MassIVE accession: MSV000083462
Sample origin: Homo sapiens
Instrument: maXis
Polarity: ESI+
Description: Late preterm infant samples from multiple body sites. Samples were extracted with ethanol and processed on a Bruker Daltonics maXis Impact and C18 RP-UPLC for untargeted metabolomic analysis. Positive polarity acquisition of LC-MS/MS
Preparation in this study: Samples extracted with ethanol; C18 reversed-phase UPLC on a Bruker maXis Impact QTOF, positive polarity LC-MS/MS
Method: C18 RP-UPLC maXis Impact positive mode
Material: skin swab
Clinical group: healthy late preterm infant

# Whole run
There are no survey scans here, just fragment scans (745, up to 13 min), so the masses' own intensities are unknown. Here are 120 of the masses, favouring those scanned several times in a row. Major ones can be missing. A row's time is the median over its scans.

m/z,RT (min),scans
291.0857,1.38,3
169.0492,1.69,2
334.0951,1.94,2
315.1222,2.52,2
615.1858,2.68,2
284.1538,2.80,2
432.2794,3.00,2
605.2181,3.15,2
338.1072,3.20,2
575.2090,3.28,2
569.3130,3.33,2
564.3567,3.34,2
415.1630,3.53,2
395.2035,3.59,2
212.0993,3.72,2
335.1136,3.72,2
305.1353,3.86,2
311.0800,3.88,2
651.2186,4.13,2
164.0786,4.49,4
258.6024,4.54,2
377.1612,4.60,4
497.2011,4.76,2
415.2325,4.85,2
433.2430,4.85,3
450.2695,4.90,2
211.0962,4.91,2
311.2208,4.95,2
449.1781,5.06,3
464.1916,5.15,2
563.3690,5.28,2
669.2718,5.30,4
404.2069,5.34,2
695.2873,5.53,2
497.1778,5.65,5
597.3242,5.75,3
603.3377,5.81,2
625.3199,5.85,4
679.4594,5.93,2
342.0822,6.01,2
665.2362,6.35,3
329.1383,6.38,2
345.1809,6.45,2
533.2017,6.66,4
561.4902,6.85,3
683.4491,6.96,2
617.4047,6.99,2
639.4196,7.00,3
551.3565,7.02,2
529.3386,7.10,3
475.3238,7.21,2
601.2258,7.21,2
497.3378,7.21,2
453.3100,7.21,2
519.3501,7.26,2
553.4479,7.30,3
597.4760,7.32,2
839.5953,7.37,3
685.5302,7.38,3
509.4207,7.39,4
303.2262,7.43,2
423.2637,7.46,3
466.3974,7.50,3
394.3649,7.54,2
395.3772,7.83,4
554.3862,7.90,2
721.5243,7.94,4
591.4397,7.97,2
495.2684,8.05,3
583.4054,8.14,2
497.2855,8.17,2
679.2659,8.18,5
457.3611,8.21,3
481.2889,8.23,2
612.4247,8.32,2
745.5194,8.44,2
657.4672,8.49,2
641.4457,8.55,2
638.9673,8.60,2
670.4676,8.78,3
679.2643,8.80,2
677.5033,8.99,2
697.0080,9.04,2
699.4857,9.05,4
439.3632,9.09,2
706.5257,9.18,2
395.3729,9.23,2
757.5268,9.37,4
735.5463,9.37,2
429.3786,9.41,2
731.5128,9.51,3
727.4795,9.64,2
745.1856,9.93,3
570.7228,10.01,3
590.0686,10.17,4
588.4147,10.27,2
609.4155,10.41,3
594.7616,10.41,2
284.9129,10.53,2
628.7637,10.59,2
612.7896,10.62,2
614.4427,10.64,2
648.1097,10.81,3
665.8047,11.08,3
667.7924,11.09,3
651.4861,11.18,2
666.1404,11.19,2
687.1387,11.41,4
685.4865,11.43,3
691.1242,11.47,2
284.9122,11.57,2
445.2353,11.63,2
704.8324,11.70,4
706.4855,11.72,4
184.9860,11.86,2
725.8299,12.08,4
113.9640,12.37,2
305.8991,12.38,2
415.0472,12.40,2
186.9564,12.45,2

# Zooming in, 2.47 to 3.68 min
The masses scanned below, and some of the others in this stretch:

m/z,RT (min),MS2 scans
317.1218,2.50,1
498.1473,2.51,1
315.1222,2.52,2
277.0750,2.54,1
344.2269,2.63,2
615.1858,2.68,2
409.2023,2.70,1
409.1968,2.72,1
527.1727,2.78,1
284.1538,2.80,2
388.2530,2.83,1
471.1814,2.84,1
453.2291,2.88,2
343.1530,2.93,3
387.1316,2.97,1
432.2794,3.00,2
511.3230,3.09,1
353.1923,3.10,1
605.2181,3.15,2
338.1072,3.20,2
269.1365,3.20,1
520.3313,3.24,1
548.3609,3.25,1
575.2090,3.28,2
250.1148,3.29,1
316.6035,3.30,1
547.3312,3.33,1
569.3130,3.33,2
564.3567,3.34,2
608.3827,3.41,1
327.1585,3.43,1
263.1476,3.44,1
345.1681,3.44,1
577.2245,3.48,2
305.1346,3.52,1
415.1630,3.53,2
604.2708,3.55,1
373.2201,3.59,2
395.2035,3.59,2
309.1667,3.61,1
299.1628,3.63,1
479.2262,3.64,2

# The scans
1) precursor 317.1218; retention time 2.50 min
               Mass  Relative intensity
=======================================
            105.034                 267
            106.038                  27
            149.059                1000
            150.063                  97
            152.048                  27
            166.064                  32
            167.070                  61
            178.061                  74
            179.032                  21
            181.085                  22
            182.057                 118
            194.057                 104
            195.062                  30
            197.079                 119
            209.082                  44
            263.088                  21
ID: Tentative composition C14H21O8+. The call may need more than this one scan.
Peaks: m/z 105.034 C7H5O+; m/z 149.059 C9H9O2+; m/z 167.070 C9H11O3+; m/z 197.079 C10H13O4+; m/z 209.082 C11H13O4+

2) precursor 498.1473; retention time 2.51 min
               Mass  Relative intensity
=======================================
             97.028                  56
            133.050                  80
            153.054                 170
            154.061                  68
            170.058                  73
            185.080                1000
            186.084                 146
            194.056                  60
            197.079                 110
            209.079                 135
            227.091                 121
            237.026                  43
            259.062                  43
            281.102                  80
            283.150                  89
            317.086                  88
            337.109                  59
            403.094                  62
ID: Tentative composition C19H29N3NaO9S+. Another ion of the same compound would help confirm this.
Peaks: m/z 133.050 C5H9O4+

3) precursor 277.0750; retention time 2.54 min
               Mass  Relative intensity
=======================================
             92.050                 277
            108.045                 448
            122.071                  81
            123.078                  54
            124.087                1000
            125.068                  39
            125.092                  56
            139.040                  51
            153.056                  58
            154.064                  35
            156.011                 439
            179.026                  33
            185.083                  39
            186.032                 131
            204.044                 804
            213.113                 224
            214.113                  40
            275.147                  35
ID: Likely formula C12H12N4O2S ([M+H]+, ion C12H13N4O2S+). Class: Benzene and substituted derivatives.
Peaks: m/z 92.050 C6H6N+; m/z 108.045 C6H6NO+; m/z 122.071 C6H8N3+; m/z 124.087 C6H10N3+; m/z 156.011 C6H6NO2S+; m/z 213.113 C12H13N4+

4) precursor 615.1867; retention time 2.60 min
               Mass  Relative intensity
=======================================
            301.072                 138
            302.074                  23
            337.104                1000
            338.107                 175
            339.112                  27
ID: Tentative composition C26H40NaO11S2+. Another ion of the same compound would help confirm this.

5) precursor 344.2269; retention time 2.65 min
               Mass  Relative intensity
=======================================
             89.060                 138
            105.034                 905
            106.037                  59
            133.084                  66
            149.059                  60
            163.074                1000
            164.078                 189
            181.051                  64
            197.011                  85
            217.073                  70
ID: Likely heptaethylene glycol, OCCOCCOCCOCCOCCOCCOCCO (C14H30O8, [M+NH4]+). Class: Organooxygen compounds. This scan alone may not settle the call.
Possible structures for C14H30O8 [M+NH4]+ (probability): 0.79 heptaethylene glycol, OCCOCCOCCOCCOCCOCCOCCO; 0.21 other
Peaks: m/z 89.060 C4H9O2+; m/z 105.034 C7H5O+; m/z 149.059 C9H9O2+; m/z 163.074 C10H11O2+

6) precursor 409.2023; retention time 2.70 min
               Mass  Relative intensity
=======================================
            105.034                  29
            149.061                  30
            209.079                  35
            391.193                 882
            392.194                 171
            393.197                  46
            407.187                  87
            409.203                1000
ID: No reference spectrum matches. Ranked ion formulas (unconfirmed): C25H29O5+ 0.87. Top candidate: [M+H]+ of C25H28O5. Under C25H29O5+: peaks explained: 391.193 C25H27O4+, 209.079 C11H13O4+. Neutral losses: H2O to 391.193.

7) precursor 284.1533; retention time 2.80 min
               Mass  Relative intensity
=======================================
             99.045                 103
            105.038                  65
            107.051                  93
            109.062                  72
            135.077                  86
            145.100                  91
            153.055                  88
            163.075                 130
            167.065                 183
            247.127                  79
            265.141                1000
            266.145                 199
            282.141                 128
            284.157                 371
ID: Likely calcium adduct ion: CaC13H26NO3+.

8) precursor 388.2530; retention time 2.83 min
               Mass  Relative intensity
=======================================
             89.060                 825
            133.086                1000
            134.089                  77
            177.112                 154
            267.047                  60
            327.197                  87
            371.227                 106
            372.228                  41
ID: Likely Octaethylene glycol, OCCOCCOCCOCCOCCOCCOCCOCCO (C16H34O9, [M+NH4]+). Class: Organooxygen compounds.
Possible structures for C16H34O9 [M+NH4]+ (probability): 0.89 Octaethylene glycol, OCCOCCOCCOCCOCCOCCOCCOCCO; 0.11 other
Peaks: m/z 89.060 C4H9O2+; m/z 133.086 C6H13O3+; m/z 177.112 C8H17O4+; m/z 371.227 C16H35O9+

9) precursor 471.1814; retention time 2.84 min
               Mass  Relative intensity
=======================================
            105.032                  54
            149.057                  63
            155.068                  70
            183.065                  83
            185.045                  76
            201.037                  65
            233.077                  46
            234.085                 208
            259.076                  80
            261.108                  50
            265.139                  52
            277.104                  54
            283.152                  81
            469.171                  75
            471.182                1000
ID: Likely formula C20H32O11 ([M+Na]+, ion C20H32NaO11+). This scan alone may not settle the call.
Possible structures for C20H32O11 [M+Na]+ (probability): 0.25 COc1cc(OC(CO)COC2OC(CO)C(O)C(O)C2O)c(OC)cc1CCCO; 0.11 COc1cc(CCCO)cc(OC)c1OC(CO)COC1OC(CO)C(O)C(O)C1O (in silico); 0.64 other
Peaks: m/z 149.057 C7H10NaO2+; m/z 155.068 C6H12NaO3+; m/z 183.065 C9H11O4+; m/z 185.045 C8H9O5+; m/z 201.037 C6H10NaO6+; m/z 233.077 C11H14NaO4+; m/z 261.108 C13H18NaO4+; m/z 265.139 C13H22NaO4+; m/z 277.104 C13H18NaO5+; m/z 471.182 precursor

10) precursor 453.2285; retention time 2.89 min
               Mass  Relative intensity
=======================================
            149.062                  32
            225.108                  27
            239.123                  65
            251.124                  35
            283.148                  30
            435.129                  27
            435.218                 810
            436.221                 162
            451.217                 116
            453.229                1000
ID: Likely formula C19H34N4O7 ([M+Na]+, ion C19H34N4NaO7+). Another ion of the same compound would help confirm this.
Peaks: m/z 149.062 C9H9O2+; m/z 239.123 C8H19N2O6+; m/z 435.218 C19H32N4NaO6+; m/z 453.229 precursor

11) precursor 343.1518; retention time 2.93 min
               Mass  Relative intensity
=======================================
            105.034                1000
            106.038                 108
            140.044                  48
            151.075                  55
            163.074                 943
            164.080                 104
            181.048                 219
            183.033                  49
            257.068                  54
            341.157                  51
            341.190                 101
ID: [M+H]+ of C20H22O5; best candidate, uncertain: Di(propylene glycol) dibenzoate, CC(COCC(C)OC(=O)c1ccccc1)OC(=O)c1ccccc1. Class: Benzene and substituted derivatives.
Possible structures for C20H22O5 [M+H]+ (probability): 0.59 Di(propylene glycol) dibenzoate, CC(COCC(C)OC(=O)c1ccccc1)OC(=O)c1ccccc1; 0.11 2-(2-benzoyloxypropoxy)propyl benzoate, CC(COC(=O)c1ccccc1)OCC(C)OC(=O)c1ccccc1; 0.10 3-(3-benzoyloxypropoxy)propyl benzoate, O=C(OCCCOCCCOC(=O)c1ccccc1)c1ccccc1; 0.09 2-(1-benzoyloxypropan-2-yloxy)propyl benzoate, CC(COC(=O)c1ccccc1)OC(C)COC(=O)c1ccccc1; 0.11 other
Peaks: m/z 105.034 C7H5O+; m/z 151.075 C9H11O2+; m/z 163.074 C10H11O2+; m/z 181.048 C9H9O4+

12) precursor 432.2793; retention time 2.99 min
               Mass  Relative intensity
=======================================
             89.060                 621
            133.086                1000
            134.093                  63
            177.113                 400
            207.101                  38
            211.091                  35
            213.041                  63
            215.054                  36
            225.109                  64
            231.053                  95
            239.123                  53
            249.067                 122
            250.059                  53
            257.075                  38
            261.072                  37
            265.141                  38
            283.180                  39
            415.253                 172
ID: Likely Nonaethylene glycol, OCCOCCOCCOCCOCCOCCOCCOCCOCCO (C18H38O10, [M+NH4]+). Class: Organooxygen compounds.
Possible structures for C18H38O10 [M+NH4]+ (probability): 0.84 Nonaethylene glycol, OCCOCCOCCOCCOCCOCCOCCOCCOCCO; 0.16 other
Peaks: m/z 89.060 C4H9O2+; m/z 133.086 C6H13O3+; m/z 177.113 C8H17O4+; m/z 415.253 C18H39O10+

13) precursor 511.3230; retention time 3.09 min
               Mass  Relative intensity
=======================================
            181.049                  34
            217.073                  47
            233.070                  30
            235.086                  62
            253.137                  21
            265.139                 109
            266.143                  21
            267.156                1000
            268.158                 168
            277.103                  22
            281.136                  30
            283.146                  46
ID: Ion formula C26H48NaO8+; adduct and structure open. This scan alone may not settle the call.
Peaks: m/z 217.073 C9H13O6+; m/z 265.139 C13H22NaO4+; m/z 267.156 C13H24NaO4+

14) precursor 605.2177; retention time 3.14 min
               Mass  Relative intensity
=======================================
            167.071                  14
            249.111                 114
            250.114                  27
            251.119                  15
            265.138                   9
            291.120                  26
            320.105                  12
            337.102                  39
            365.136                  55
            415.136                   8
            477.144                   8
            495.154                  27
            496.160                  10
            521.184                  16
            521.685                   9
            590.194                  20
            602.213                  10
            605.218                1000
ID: [M+Na]+ of C28H38O13; a weak lead is COc1cc(C2c3c(cc(OC)c(OC)c3O)CC(CO)C2COC2OC(CO)C(O)C(O)C2O)cc(OC)c1O or something close to it.
Peaks: m/z 167.071 C9H11O3+; m/z 265.138 C13H22NaO4+; m/z 365.136 C20H22NaO5+; m/z 477.144 C23H25O11+; m/z 495.154 C23H27O12+

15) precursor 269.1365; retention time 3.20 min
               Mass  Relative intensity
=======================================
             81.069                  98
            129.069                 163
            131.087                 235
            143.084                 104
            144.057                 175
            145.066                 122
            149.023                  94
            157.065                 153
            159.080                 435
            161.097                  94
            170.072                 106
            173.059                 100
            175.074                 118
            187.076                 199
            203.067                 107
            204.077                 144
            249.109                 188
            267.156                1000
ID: Tentative composition C14H21O5+. This scan alone may not settle the call.
Peaks: m/z 81.069 C6H9+; m/z 129.069 C10H9+; m/z 131.087 C10H11+; m/z 143.084 C11H11+; m/z 145.066 C10H9O+; m/z 157.065 C11H9O+; m/z 159.080 C11H11O+; m/z 161.097 C11H13O+; m/z 173.059 C11H9O2+; m/z 175.074 C11H11O2+; m/z 187.076 C12H11O2+

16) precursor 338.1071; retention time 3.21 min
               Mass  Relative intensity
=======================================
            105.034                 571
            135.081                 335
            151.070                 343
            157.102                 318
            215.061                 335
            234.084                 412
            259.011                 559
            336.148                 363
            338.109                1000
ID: Tentative composition C18H18NaO5+. The selected precursor is its M+1 isotope peak.

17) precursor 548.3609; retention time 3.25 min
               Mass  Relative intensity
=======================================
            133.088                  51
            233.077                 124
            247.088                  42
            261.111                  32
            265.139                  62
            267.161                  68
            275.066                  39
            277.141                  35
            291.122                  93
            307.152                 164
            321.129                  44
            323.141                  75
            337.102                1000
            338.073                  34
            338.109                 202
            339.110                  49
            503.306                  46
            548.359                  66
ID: Tentative composition C24H54NO12+. This scan alone may not settle the call. Much of the strong signal is not assigned to this ion.

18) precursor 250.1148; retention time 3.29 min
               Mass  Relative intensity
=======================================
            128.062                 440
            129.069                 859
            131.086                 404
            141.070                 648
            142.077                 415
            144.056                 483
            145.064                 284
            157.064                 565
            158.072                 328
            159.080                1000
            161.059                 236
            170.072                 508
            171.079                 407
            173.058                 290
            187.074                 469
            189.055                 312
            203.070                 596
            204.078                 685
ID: Tentative composition C14H17O4+. The selected precursor is its M+1 isotope peak.

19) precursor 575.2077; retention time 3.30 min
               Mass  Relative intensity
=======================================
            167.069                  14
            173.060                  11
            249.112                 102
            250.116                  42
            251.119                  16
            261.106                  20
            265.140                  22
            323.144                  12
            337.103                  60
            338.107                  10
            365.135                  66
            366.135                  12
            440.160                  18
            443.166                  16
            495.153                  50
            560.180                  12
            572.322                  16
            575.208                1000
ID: [M+Na]+ of C27H36O12; probably Lyoniside, COc1cc(C2c3c(cc(OC)c(O)c3OC)CC(CO)C2COC2OCC(O)C(O)C2O)cc(OC)c1O or a near isomer.
Possible structures for C27H36O12 [M+Na]+ (probability): 0.42 Lyoniside, COc1cc(C2c3c(cc(OC)c(O)c3OC)CC(CO)C2COC2OCC(O)C(O)C2O)cc(OC)c1O; 0.58 other
Peaks: m/z 173.060 C11H9O2+; m/z 265.140 C13H22NaO4+; m/z 337.103 C18H18NaO5+; m/z 365.135 C20H22NaO5+; m/z 443.166 C22H28NaO8+; m/z 575.208 precursor

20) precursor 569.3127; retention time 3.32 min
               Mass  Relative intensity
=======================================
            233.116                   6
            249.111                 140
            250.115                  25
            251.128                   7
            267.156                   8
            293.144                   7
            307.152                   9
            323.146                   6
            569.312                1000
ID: Likely dodecaethylene glycol, OCCOCCOCCOCCOCCOCCOCCOCCOCCOCCOCCOCCO (C24H50O13, [M+Na]+). Another ion of the same compound would help confirm this.

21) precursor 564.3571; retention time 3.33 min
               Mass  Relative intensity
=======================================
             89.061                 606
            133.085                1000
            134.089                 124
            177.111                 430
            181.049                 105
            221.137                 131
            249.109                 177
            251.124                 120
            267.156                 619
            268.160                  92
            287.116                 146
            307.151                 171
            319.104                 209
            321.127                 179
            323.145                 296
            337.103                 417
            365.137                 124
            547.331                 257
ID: Appears at about the same time as scan 20, and together they fit one molecule, C24H50O13, as [M+Na]+ there and [M+NH4]+ here. Likely dodecaethylene glycol, OCCOCCOCCOCCOCCOCCOCCOCCOCCOCCOCCOCCO (C24H50O13, [M+NH4]+).

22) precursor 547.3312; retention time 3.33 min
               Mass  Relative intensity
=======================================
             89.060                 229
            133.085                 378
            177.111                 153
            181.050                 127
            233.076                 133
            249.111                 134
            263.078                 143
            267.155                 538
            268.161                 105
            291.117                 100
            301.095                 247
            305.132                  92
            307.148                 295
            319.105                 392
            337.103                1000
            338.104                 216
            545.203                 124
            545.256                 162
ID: Comes out with scan 20, and the two masses fit one molecule, C24H50O13, as [M+Na]+ there and [M+H]+ here. That would make the ion C24H51O13+.

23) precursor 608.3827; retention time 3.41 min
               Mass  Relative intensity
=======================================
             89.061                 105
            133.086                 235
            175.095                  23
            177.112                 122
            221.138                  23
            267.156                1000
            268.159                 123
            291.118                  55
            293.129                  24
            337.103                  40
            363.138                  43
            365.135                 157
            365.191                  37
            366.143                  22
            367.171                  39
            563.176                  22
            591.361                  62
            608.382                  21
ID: Tentative composition C26H58NO14+. Much of the strong signal is not assigned to this ion.

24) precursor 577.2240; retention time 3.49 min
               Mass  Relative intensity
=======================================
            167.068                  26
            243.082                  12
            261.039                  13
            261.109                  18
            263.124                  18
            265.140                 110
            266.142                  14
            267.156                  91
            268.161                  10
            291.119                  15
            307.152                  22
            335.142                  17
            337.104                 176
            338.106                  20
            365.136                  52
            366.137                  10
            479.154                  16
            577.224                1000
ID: [M+Na]+ of C27H38O12; a weak lead is Ssioriside, COc1cc(CC(CO)C(COC2OCC(O)C(O)C2O)Cc2cc(OC)c(O)c(OC)c2)cc(OC)c1O or something close to it. Another ion of the same compound would help confirm this.
Peaks: m/z 167.068 C7H12NaO3+; m/z 263.124 C13H20NaO4+; m/z 265.140 C13H22NaO4+; m/z 267.156 C13H24NaO4+; m/z 337.104 C18H18NaO5+; m/z 365.136 C20H22NaO5+; m/z 577.224 precursor

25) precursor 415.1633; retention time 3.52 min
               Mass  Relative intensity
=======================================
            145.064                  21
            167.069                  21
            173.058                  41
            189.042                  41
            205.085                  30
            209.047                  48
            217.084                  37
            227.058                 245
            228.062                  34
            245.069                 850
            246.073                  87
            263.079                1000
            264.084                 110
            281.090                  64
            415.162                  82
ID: Tentative composition C19H27O10+. May be an in-source fragment.
Peaks: m/z 173.058 C11H9O2+; m/z 209.047 C10H9O5+; m/z 227.058 C10H11O6+; m/z 263.079 C10H15O8+; m/z 281.090 C10H17O9+; m/z 415.162 precursor

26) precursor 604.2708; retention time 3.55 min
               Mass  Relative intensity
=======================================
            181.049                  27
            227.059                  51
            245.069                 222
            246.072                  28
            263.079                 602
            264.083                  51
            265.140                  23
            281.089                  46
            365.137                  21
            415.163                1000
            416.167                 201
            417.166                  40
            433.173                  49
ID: Tentative composition C30H39N5NaO7+. Another ion of the same compound would help confirm this.

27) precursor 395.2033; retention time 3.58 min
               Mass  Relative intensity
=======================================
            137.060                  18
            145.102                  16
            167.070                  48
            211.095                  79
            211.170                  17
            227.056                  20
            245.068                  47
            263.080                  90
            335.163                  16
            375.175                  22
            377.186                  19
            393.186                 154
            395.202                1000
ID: Tentative composition C19H32NaO7+.

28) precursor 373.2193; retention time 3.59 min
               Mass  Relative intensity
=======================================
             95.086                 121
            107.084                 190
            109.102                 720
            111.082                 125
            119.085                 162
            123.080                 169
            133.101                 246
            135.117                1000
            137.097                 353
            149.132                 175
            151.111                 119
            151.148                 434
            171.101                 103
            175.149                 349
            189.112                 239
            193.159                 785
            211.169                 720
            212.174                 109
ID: Likely formula C19H32O7 ([M+H]+, ion C19H33O7+). Class: Fatty Acyls.
Possible structures for C19H32O7 [M+H]+ (probability): 0.12 CC1=CC(=O)CC(C)(C)C1CCC(C)OC1OC(CO)C(O)C(O)C1O; 0.88 other
Peaks: m/z 95.086 C7H11+; m/z 107.084 C8H11+; m/z 109.102 C8H13+; m/z 111.082 C7H11O+; m/z 119.085 C9H11+; m/z 123.080 C8H11O+; m/z 133.101 C10H13+; m/z 135.117 C10H15+; m/z 137.097 C9H13O+; m/z 149.132 C11H17+; m/z 151.111 C10H15O+; m/z 151.148 C11H19+; m/z 171.101 C9H15O3+; m/z 175.149 C13H19+; m/z 189.112 C9H17O4+; m/z 193.159 C13H21O+; m/z 211.169 C13H23O2+

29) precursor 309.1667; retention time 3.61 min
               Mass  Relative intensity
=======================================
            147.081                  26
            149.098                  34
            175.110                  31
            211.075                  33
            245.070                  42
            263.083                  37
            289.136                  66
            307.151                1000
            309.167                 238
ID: Likely formula C15H26O5 ([M+Na]+, ion C15H26NaO5+).

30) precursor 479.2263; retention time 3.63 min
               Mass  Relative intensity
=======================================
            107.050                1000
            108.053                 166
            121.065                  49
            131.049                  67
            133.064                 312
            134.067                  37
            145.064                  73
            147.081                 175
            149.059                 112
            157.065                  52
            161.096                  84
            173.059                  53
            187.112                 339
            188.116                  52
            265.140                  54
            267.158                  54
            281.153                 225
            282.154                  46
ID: [M+H]+ of C25H34O9; a weak lead is OCC1OC(OC(CCc2ccc(O)cc2)CC(O)CCc2ccc(O)cc2)C(O)C(O)C1O or something close to it.
Peaks: m/z 107.050 C7H7O+; m/z 121.065 C8H9O+; m/z 131.049 C9H7O+; m/z 133.064 C9H9O+; m/z 145.064 C10H9O+; m/z 147.081 C10H11O+; m/z 149.059 C9H9O2+; m/z 157.065 C11H9O+; m/z 161.096 C11H13O+; m/z 173.059 C11H9O2+; m/z 187.112 C13H15O+; m/z 267.158 C15H23O4+; m/z 281.153 C19H21O2+

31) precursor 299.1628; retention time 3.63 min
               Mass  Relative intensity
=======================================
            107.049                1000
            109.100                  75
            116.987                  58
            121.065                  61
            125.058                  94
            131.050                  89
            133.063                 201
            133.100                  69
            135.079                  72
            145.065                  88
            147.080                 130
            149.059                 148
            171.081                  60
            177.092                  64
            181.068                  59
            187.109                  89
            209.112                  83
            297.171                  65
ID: Likely formula C19H22O3 ([M+H]+, ion C19H23O3+).
Peaks: m/z 107.049 C7H7O+; m/z 109.100 C8H13+; m/z 121.065 C8H9O+; m/z 131.050 C9H7O+; m/z 133.063 C9H9O+; m/z 133.100 C10H13+; m/z 135.079 C9H11O+; m/z 145.065 C10H9O+; m/z 147.080 C10H11O+; m/z 149.059 C9H9O2+; m/z 171.081 C12H11O+; m/z 177.092 C11H13O2+

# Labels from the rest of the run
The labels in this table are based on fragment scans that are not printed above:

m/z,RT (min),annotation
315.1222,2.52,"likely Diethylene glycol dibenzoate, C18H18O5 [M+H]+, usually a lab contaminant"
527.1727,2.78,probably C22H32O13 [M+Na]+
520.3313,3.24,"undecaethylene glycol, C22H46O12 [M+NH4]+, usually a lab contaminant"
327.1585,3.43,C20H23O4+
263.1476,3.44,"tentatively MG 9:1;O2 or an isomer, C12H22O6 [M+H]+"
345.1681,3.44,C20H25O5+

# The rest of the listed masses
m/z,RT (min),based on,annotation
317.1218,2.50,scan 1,tentatively C14H21O8+
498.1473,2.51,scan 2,tentatively C19H29N3NaO9S+
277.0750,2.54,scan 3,probably C12H12N4O2S [M+H]+
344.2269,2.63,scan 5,"likely heptaethylene glycol, C14H30O8 [M+NH4]+, usually a lab contaminant"
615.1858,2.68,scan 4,tentatively C26H40NaO11S2+
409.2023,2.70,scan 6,no label
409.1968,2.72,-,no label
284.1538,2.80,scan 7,probably a calcium adduct ion
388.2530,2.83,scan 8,"likely Octaethylene glycol, C16H34O9 [M+NH4]+, usually a lab contaminant"
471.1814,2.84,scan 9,probably C20H32O11 [M+Na]+
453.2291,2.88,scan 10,probably C19H34N4O7 [M+Na]+
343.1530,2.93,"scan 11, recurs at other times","tentatively Di(propylene glycol) dibenzoate, C20H22O5 [M+H]+, usually a lab contaminant (perhaps background, or a peak's tail)"
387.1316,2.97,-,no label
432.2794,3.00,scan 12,"likely Nonaethylene glycol, C18H38O10 [M+NH4]+, usually a lab contaminant"
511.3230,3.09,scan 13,probably C26H48NaO8+
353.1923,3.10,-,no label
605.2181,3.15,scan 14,"tentatively COc1cc(C2c3c(cc(OC)c(OC)c3O)CC(CO)C2COC2OC(CO)C(O)C(O)C2O)cc(OC)c1O or an isomer, C28H38O13 [M+Na]+"
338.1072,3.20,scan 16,perhaps an isotope peak of C18H18NaO5+
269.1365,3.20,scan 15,tentatively C14H21O5+
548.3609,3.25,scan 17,tentatively C24H54NO12+ (the spectrum may be mixed)
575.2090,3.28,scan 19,"likely Lyoniside or an isomer, C27H36O12 [M+Na]+"
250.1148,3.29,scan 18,perhaps an isotope peak of C14H17O4+
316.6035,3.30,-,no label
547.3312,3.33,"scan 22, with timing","probably [M+H]+ of the molecule that gives 564.3567 (likely dodecaethylene glycol), usually a lab contaminant"
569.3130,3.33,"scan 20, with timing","probably [M+Na]+ of the molecule that gives 564.3567 (likely dodecaethylene glycol), usually a lab contaminant"
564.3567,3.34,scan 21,"likely dodecaethylene glycol, C24H50O13 [M+NH4]+, usually a lab contaminant"
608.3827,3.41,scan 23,tentatively C26H58NO14+ (the spectrum may be mixed)
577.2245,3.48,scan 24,"tentatively Ssioriside or an isomer, C27H38O12 [M+Na]+"
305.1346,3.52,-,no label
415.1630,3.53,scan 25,tentatively C19H27O10+
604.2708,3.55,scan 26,tentatively C30H39N5NaO7+
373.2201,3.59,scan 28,probably C19H32O7 [M+H]+
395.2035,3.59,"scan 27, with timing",probably [M+Na]+ of the molecule that gives 373.2201 (C19H32O7)
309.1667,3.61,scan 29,probably C15H26O5 [M+Na]+
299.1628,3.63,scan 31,probably C19H22O3 [M+H]+
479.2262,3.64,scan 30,"tentatively OCC1OC(OC(CCc2ccc(O)cc2)CC(O)CCc2ccc(O)cc2)C(O)C(O)C1O or an isomer, C25H34O9 [M+H]+"

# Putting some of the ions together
- At 3.34 min, 3 masses probably come from one molecule, likely dodecaethylene glycol (C24H50O13), usually a lab contaminant: 564.3567 [M+NH4]+, 547.3312 [M+H]+ and 569.3130 [M+Na]+.
- At 3.59 min, 2 masses probably come from one molecule, C19H32O7: 373.2201 [M+H]+ and 395.2035 [M+Na]+.